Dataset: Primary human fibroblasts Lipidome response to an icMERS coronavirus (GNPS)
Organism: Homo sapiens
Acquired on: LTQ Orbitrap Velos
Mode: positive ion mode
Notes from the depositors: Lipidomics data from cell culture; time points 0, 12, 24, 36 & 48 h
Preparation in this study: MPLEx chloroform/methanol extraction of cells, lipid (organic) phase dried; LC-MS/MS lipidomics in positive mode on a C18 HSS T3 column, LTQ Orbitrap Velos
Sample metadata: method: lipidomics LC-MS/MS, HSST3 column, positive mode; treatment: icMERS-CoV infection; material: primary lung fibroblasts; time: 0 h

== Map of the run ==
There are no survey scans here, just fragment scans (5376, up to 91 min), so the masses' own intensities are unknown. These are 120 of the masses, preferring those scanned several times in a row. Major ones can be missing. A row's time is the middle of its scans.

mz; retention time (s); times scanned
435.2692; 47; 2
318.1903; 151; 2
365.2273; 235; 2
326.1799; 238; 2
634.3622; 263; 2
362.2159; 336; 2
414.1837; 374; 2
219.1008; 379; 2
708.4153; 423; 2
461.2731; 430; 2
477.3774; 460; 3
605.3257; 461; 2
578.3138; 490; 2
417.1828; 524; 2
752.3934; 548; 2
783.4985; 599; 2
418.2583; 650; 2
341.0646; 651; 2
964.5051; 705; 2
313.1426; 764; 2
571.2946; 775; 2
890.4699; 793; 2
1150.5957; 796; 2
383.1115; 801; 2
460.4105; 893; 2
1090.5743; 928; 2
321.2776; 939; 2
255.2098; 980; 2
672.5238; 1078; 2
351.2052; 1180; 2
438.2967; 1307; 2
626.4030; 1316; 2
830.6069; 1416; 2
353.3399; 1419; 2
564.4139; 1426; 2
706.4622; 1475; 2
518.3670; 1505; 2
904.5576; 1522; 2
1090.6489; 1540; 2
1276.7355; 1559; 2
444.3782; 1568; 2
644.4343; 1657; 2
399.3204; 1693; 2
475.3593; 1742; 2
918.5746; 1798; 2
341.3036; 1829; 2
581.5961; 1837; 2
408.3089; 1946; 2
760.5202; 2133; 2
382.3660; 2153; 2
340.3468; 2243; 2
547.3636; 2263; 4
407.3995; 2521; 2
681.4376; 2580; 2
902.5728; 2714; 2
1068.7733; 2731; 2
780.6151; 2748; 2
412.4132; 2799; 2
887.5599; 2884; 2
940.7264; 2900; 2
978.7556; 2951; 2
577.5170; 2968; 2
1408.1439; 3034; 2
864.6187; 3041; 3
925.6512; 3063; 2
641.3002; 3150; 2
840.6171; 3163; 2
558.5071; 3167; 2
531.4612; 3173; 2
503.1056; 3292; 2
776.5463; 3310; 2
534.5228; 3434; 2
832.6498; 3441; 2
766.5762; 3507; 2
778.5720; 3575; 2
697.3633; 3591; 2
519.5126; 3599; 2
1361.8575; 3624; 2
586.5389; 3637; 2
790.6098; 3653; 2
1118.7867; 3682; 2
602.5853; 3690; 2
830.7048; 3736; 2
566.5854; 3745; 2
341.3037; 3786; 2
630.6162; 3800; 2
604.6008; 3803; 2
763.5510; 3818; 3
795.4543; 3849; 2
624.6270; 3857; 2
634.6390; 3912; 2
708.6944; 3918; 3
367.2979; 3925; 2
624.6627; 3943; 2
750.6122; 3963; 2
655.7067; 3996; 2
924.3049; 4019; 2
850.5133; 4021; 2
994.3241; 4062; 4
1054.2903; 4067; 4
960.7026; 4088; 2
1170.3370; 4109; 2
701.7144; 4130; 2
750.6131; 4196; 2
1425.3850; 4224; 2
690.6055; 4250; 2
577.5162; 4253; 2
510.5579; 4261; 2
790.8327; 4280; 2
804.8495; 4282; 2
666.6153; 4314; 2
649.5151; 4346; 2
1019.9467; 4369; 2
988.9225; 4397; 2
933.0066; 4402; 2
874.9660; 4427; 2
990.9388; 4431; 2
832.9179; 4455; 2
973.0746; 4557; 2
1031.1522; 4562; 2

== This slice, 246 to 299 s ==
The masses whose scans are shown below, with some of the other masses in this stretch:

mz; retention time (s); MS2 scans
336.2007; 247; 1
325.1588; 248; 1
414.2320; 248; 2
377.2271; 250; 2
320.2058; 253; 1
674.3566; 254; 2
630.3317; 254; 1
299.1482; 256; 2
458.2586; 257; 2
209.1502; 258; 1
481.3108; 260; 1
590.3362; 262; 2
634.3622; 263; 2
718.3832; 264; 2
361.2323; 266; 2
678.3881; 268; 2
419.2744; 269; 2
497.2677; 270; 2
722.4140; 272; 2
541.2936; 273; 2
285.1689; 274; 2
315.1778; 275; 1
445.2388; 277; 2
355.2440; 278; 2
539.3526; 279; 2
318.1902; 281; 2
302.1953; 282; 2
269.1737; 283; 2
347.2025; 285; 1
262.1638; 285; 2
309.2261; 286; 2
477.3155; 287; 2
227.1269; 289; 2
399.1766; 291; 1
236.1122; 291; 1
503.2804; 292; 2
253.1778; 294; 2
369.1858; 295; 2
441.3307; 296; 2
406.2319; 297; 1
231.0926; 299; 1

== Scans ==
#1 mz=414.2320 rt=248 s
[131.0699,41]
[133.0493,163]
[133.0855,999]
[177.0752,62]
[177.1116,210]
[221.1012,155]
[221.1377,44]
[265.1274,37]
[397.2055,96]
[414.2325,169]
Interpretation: Ranked ion formulas (unconfirmed): C17H36NO10+ 0.90. If right, neutral C17H32O10, [M+NH4]+. If C17H36NO10+: assigned product ions: 397.2055 C17H33O10+, 221.1377 C10H21O5+, 221.1012 C9H17O6+, 177.1116 C8H17O4+, 177.0752 C7H13O5+, 133.0855 C6H13O3+, 133.0493 C5H9O4+, 131.0699 C6H11O3+. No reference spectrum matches.

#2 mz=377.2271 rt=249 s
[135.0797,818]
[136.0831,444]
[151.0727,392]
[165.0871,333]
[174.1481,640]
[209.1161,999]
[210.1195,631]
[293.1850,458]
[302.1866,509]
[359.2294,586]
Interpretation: Losses from the precursor: C8H13NO5 to 174.1481. Formula: undetermined. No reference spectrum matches.

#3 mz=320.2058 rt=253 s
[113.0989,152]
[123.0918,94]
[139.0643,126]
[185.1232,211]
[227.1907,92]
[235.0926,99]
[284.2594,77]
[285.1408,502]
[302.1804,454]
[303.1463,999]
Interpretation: Ion formula C15H30NO6+; adduct and structure open. This scan alone may not settle the call. Some main peaks are unassigned, so the spectrum may be mixed.

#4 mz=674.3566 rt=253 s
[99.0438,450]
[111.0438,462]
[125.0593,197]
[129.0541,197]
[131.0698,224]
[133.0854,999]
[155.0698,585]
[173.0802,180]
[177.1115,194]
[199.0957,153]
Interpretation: C29H56NO16+; most likely C29H52O16 as [M+NH4]+. No structure assigned.
Assigned peaks:
  199.0957 C10H15O4+
  177.1115 C8H17O4+
  173.0802 C8H13O4+
  155.0698 C8H11O3+
  133.0854 C6H13O3+
  131.0698 C6H11O3+
  129.0541 C6H9O3+
  125.0593 C7H9O2+
  111.0438 C6H7O2+
  99.0438 C5H7O2+

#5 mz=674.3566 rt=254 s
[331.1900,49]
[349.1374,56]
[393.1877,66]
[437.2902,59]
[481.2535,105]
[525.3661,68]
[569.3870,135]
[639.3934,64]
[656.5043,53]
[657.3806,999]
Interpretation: Ion formula C29H56NO16+; adduct and structure open. This scan alone may not settle the call. Some main peaks are unassigned, so the spectrum may be mixed.

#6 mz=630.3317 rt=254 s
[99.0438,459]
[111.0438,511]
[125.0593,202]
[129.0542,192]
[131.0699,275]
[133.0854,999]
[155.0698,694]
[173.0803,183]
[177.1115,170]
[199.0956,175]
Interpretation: Ranked ion formulas (unconfirmed): C27H52NO15+ 0.88. If right, neutral C27H48O15, [M+NH4]+. If C27H52NO15+: peaks explained: 199.0956 C10H15O4+, 177.1115 C8H17O4+, 173.0803 C8H13O4+, 155.0698 C8H11O3+, 133.0854 C6H13O3+, 131.0699 C6H11O3+, 129.0542 C6H9O3+, 125.0593 C7H9O2+, 111.0438 C6H7O2+, 99.0438 C5H7O2+. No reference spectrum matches.

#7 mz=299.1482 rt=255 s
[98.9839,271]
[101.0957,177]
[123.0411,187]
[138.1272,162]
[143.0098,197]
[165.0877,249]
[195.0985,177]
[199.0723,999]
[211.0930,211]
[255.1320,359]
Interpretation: Fragments with one fitting formula: 138.1272 C9H16N+, 101.0957 C6H13O+. Formula: undetermined. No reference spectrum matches.

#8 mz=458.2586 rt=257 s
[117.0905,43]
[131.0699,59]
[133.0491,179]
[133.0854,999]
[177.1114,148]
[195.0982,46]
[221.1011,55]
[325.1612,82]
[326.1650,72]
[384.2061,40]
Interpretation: Best ion formula, uncertain: C19H40NO11+.
Assigned peaks:
  221.1011 C9H17O6+
  177.1114 C8H17O4+
  133.0854 C6H13O3+
  133.0491 C5H9O4+
  131.0699 C6H11O3+
  117.0905 C6H13O2+

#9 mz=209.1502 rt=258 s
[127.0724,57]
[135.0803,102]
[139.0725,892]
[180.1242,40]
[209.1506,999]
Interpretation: Fragments with one fitting formula: 135.0803 C9H11O+. Formula: undetermined. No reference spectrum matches.

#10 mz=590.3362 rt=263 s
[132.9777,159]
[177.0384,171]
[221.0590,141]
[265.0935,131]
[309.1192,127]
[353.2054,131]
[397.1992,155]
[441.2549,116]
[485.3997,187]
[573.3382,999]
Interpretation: Ion formula C25H52NO14+; adduct and structure open. This scan alone may not settle the call.

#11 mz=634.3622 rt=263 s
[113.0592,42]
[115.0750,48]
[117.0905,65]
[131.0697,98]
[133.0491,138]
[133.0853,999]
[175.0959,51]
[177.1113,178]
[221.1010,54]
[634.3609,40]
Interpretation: C27H56NO15+; most likely C27H52O15 as [M+NH4]+. No structure assigned.
Structure candidates for C27H52O15 [M+NH4]+, most likely first:
  C=COCCOCCOCCOCCOCCOCCOCCOCCOCCOCCOCCOCCOC(=O)O (in silico) (0.09)
  CC(=O)OCCOCCOCCOCCOCCOCCOCCOCCOCCOCCOCCOCCC(=O)O (0.03)
  C=COC(=O)OCCOCCOCCOCCOCCOCCOCCOCCOCCOCCOCCOCCO (in silico) (0.03)
  not listed (0.85)
Assigned peaks:
  634.3609 C27H56NO15+ precursor
  221.1010 C9H17O6+
  177.1113 C8H17O4+
  175.0959 C8H15O4+
  133.0853 C6H13O3+
  133.0491 C5H9O4+
  131.0697 C6H11O3+
  117.0905 C6H13O2+
  115.0750 C6H11O2+
  113.0592 C6H9O2+

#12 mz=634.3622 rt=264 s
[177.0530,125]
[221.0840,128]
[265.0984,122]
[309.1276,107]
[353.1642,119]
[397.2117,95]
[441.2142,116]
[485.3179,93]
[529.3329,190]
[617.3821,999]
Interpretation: Ion formula C27H56NO15+; adduct and structure open. This scan alone may not settle the call. Some main peaks are unassigned, so the spectrum may be mixed.

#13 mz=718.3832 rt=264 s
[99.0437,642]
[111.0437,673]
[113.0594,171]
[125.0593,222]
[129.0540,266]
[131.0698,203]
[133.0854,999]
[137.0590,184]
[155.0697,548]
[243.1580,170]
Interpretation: C31H60NO17+; most likely C31H56O17 as [M+NH4]+. No structure assigned.
Assigned peaks:
  243.1580 C13H23O4+
  155.0697 C8H11O3+
  137.0590 C8H9O2+
  133.0854 C6H13O3+
  131.0698 C6H11O3+
  129.0540 C6H9O3+
  125.0593 C7H9O2+
  113.0594 C6H9O2+
  111.0437 C6H7O2+
  99.0437 C5H7O2+

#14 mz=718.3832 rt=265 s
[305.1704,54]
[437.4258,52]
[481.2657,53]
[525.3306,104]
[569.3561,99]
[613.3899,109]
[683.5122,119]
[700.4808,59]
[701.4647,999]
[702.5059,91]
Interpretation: Best ion formula, uncertain: C31H60NO17+. This scan alone may not settle the call. Some main peaks are unassigned, so the spectrum may be mixed.

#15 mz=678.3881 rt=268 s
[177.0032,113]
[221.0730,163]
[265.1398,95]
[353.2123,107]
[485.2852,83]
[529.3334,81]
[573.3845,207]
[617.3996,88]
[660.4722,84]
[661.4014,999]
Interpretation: Ion formula C29H60NO16+; adduct and structure open. This scan alone may not settle the call. Some main peaks are unassigned, so the spectrum may be mixed.

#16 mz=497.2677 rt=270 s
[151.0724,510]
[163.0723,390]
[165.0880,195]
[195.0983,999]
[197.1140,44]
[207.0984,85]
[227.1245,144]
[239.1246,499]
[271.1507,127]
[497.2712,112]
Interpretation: Ranked ion formulas (unconfirmed): C28H42NaO4S+ 0.13. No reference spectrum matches.

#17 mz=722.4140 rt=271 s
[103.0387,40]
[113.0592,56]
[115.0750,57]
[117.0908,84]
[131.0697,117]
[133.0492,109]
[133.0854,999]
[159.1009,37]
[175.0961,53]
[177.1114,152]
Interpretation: Fragments with one fitting formula: 133.0854 C6H13O3+, 131.0697 C6H11O3+, 117.0908 C6H13O2+, 115.0750 C6H11O2+, 113.0592 C6H9O2+. Often a marker: 133.0854 (polyethylene glycol unit); isomers are possible. Formula: undetermined. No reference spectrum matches.

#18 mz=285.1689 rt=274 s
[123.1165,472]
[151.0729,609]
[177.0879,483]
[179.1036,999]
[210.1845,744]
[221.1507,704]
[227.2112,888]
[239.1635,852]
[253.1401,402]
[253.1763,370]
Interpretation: Losses from the precursor: CH2O2 to 239.1635, C6H10O5 to 123.1165. Fragments with one fitting formula: 123.1165 C9H15+. Formula: undetermined. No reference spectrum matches.

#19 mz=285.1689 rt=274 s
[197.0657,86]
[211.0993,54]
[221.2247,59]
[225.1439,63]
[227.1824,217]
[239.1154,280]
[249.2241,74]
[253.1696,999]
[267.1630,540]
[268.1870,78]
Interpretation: Best ion formula, uncertain: C15H25O5+. Some main peaks are unassigned, so the spectrum may be mixed.

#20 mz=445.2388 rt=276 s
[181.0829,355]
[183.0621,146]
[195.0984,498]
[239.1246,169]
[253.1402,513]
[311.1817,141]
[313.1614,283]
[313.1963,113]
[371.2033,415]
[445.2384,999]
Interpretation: Best ion formula, uncertain: C20H38NaO9+.
Assigned peaks:
  445.2384 C20H38NaO9+ precursor
  371.2033 C17H32NaO7+ loss of C3H6O2
  313.1614 C14H26NaO6+
  311.1817 C15H28NaO5+
  253.1402 C12H22NaO4+
  239.1246 C11H20NaO4+
  195.0984 C9H16NaO3+
  183.0621 C7H12NaO4+
  181.0829 C8H14NaO3+

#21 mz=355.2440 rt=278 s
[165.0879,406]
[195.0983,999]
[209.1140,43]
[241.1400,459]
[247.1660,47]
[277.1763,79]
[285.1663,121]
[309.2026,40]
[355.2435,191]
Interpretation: Ranked ion formulas (unconfirmed): C18H36NaO5+ 0.21. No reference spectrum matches.

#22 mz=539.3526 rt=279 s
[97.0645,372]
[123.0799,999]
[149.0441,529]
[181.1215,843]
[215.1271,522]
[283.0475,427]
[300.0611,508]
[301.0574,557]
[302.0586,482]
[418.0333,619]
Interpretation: Fragments with one fitting formula: 123.0799 C8H11O+, 97.0645 C6H9O+. Formula: undetermined. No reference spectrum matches.

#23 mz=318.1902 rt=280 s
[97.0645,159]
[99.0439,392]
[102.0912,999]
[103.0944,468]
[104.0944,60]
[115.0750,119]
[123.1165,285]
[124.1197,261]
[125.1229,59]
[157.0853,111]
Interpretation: Best ion formula, uncertain: C15H28NO6+.
Assigned peaks:
  157.0853 C8H13O3+
  123.1165 C9H15+
  115.0750 C6H11O2+
  99.0439 C5H7O2+
  97.0645 C6H9O+

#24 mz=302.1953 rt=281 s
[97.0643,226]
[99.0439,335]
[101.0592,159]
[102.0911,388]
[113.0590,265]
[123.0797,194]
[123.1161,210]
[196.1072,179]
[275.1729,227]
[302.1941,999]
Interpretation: Ion formula C15H28NO5+; adduct and structure open.
Assigned peaks:
  302.1941 C15H28NO5+ precursor
  123.1161 C9H15+
  123.0797 C8H11O+
  113.0590 C6H9O2+
  102.0911 C5H12NO+
  101.0592 C5H9O2+
  99.0439 C5H7O2+
  97.0643 C6H9O+

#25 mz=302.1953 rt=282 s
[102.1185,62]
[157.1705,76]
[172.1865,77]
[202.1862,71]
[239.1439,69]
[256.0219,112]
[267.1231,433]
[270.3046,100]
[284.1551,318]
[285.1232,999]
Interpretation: Ion formula C15H28NO5+; adduct and structure open. This scan alone may not settle the call. Some main peaks are unassigned, so the spectrum may be mixed.

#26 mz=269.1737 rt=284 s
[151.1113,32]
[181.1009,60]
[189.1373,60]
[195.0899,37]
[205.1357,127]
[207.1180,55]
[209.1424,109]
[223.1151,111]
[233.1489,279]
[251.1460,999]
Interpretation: Ion formula C15H25O4+; adduct and structure open. This scan alone may not settle the call. Some main peaks are unassigned, so the spectrum may be mixed.

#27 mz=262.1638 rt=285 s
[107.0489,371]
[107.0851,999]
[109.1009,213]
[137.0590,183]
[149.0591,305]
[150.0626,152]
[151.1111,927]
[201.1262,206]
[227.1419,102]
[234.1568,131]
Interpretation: Best ion formula, uncertain: C12H24NO5+.
Assigned peaks:
  151.1111 C10H15O+
  149.0591 C9H9O2+
  137.0590 C8H9O2+
  109.1009 C8H13+
  107.0851 C8H11+
  107.0489 C7H7O+

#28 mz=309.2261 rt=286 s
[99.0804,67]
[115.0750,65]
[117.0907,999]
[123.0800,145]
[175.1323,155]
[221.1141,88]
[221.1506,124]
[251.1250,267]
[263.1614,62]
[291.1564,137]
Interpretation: [M+H]+ of C15H32O6; a weak lead is PPG (5), CC(O)COC(C)COC(C)COC(C)COC(C)CO or something close to it.
Structure candidates for C15H32O6 [M+H]+, most likely first:
  PPG (5), CC(O)COC(C)COC(C)COC(C)COC(C)CO (0.24)
  1,2,3-Tris((1-ethoxy)ethoxy)propane, CCOC(C)OCC(COC(C)OCC)OC(C)OCC (0.08)
  not listed (0.68)
Assigned peaks:
  175.1323 C9H19O3+
  123.0800 C8H11O+
  117.0907 C6H13O2+
  115.0750 C6H11O2+
  99.0804 C6H11O+

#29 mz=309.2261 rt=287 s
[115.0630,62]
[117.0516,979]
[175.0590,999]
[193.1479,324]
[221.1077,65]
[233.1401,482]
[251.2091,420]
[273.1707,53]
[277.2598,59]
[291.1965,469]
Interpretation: Best ion formula, uncertain: C15H33O6+. This scan alone may not settle the call. Some main peaks are unassigned, so the spectrum may be mixed.

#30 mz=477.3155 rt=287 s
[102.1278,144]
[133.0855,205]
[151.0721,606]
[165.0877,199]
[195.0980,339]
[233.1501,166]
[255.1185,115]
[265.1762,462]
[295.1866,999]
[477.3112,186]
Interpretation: Fragments with one fitting formula: 133.0855 C6H13O3+, 102.1278 C6H16N+. Often a marker: 133.0855 (polyethylene glycol unit); isomers are possible. Formula: undetermined. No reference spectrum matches.

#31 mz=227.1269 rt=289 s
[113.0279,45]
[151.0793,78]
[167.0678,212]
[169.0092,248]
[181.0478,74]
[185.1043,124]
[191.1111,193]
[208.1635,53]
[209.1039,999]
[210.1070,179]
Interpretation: Ion formula C12H19O4+; adduct and structure open. This scan alone may not settle the call. Some main peaks are unassigned, so the spectrum may be mixed.

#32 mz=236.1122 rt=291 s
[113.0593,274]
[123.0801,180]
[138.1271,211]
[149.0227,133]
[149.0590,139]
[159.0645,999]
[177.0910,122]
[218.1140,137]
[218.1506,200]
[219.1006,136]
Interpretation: Best ion formula, uncertain: C9H18NO6+.
Structure candidates for C9H14O6 [M+NH4]+, most likely first:
  triacetin, CC(=O)OCC(COC(C)=O)OC(C)=O (0.35)
  not listed (0.65)
Assigned peaks:
  159.0645 C7H11O4+ loss of C2H7NO2
  123.0801 C8H11O+
  113.0593 C6H9O2+

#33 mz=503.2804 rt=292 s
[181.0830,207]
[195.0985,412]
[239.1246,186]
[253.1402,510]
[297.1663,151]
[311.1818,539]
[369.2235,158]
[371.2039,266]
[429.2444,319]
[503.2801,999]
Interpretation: Formula: undetermined. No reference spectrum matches.

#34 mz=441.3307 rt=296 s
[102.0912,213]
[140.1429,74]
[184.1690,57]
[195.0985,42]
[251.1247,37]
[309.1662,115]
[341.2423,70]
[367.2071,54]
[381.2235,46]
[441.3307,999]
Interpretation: Fragments with one fitting formula: 140.1429 C9H18N+, 102.0912 C5H12NO+. Formula: undetermined. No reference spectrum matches.

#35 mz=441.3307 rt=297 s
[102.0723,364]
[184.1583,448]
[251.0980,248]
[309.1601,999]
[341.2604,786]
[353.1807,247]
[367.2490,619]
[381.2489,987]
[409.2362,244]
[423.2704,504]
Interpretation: Best ion formula, uncertain: C24H45N2O5+. This scan alone may not settle the call.

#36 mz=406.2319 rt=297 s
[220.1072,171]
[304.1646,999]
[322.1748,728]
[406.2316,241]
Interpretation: Ranked ion formulas (unconfirmed): C21H32N3O5+ 0.88. If right, neutral C21H31N3O5, [M+H]+. If C21H32N3O5+: fragments: 322.1748 C16H24N3O4+, 304.1646 C16H22N3O3+, 220.1072 C11H14N3O2+. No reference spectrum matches.

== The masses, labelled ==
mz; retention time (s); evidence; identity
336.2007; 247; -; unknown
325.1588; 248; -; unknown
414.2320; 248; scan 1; unknown
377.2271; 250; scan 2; unknown
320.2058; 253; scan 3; probably C15H30NO6+ (the spectrum may be mixed)
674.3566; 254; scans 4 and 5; probably C29H52O16 [M+NH4]+
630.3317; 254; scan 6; unknown
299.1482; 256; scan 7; unknown
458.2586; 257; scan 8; tentatively C19H40NO11+
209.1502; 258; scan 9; unknown
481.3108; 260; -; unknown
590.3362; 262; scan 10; probably C25H52NO14+
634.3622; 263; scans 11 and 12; probably C27H52O15 [M+NH4]+
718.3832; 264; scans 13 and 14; probably C31H56O17 [M+NH4]+
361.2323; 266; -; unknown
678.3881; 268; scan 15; probably C29H60NO16+ (the spectrum may be mixed)
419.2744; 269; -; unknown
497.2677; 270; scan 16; unknown
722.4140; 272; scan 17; unknown
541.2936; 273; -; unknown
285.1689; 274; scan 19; tentatively C15H25O5+ (the spectrum may be mixed)
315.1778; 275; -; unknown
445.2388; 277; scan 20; tentatively C20H38NaO9+
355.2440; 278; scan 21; unknown
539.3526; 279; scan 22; unknown
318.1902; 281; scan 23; tentatively C15H28NO6+
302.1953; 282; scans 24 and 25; C15H28NO5+
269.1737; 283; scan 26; probably C15H25O4+ (the spectrum may be mixed)
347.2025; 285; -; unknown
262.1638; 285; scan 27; tentatively C12H24NO5+
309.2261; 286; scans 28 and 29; tentatively PPG (5) or an isomer, C15H32O6 [M+H]+, usually a lab contaminant
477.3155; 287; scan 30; unknown
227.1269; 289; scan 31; probably C12H19O4+ (the spectrum may be mixed)
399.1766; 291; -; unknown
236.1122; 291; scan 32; tentatively C9H18NO6+
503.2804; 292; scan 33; unknown
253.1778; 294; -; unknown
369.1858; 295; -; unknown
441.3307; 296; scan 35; tentatively C24H45N2O5+
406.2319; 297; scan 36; unknown
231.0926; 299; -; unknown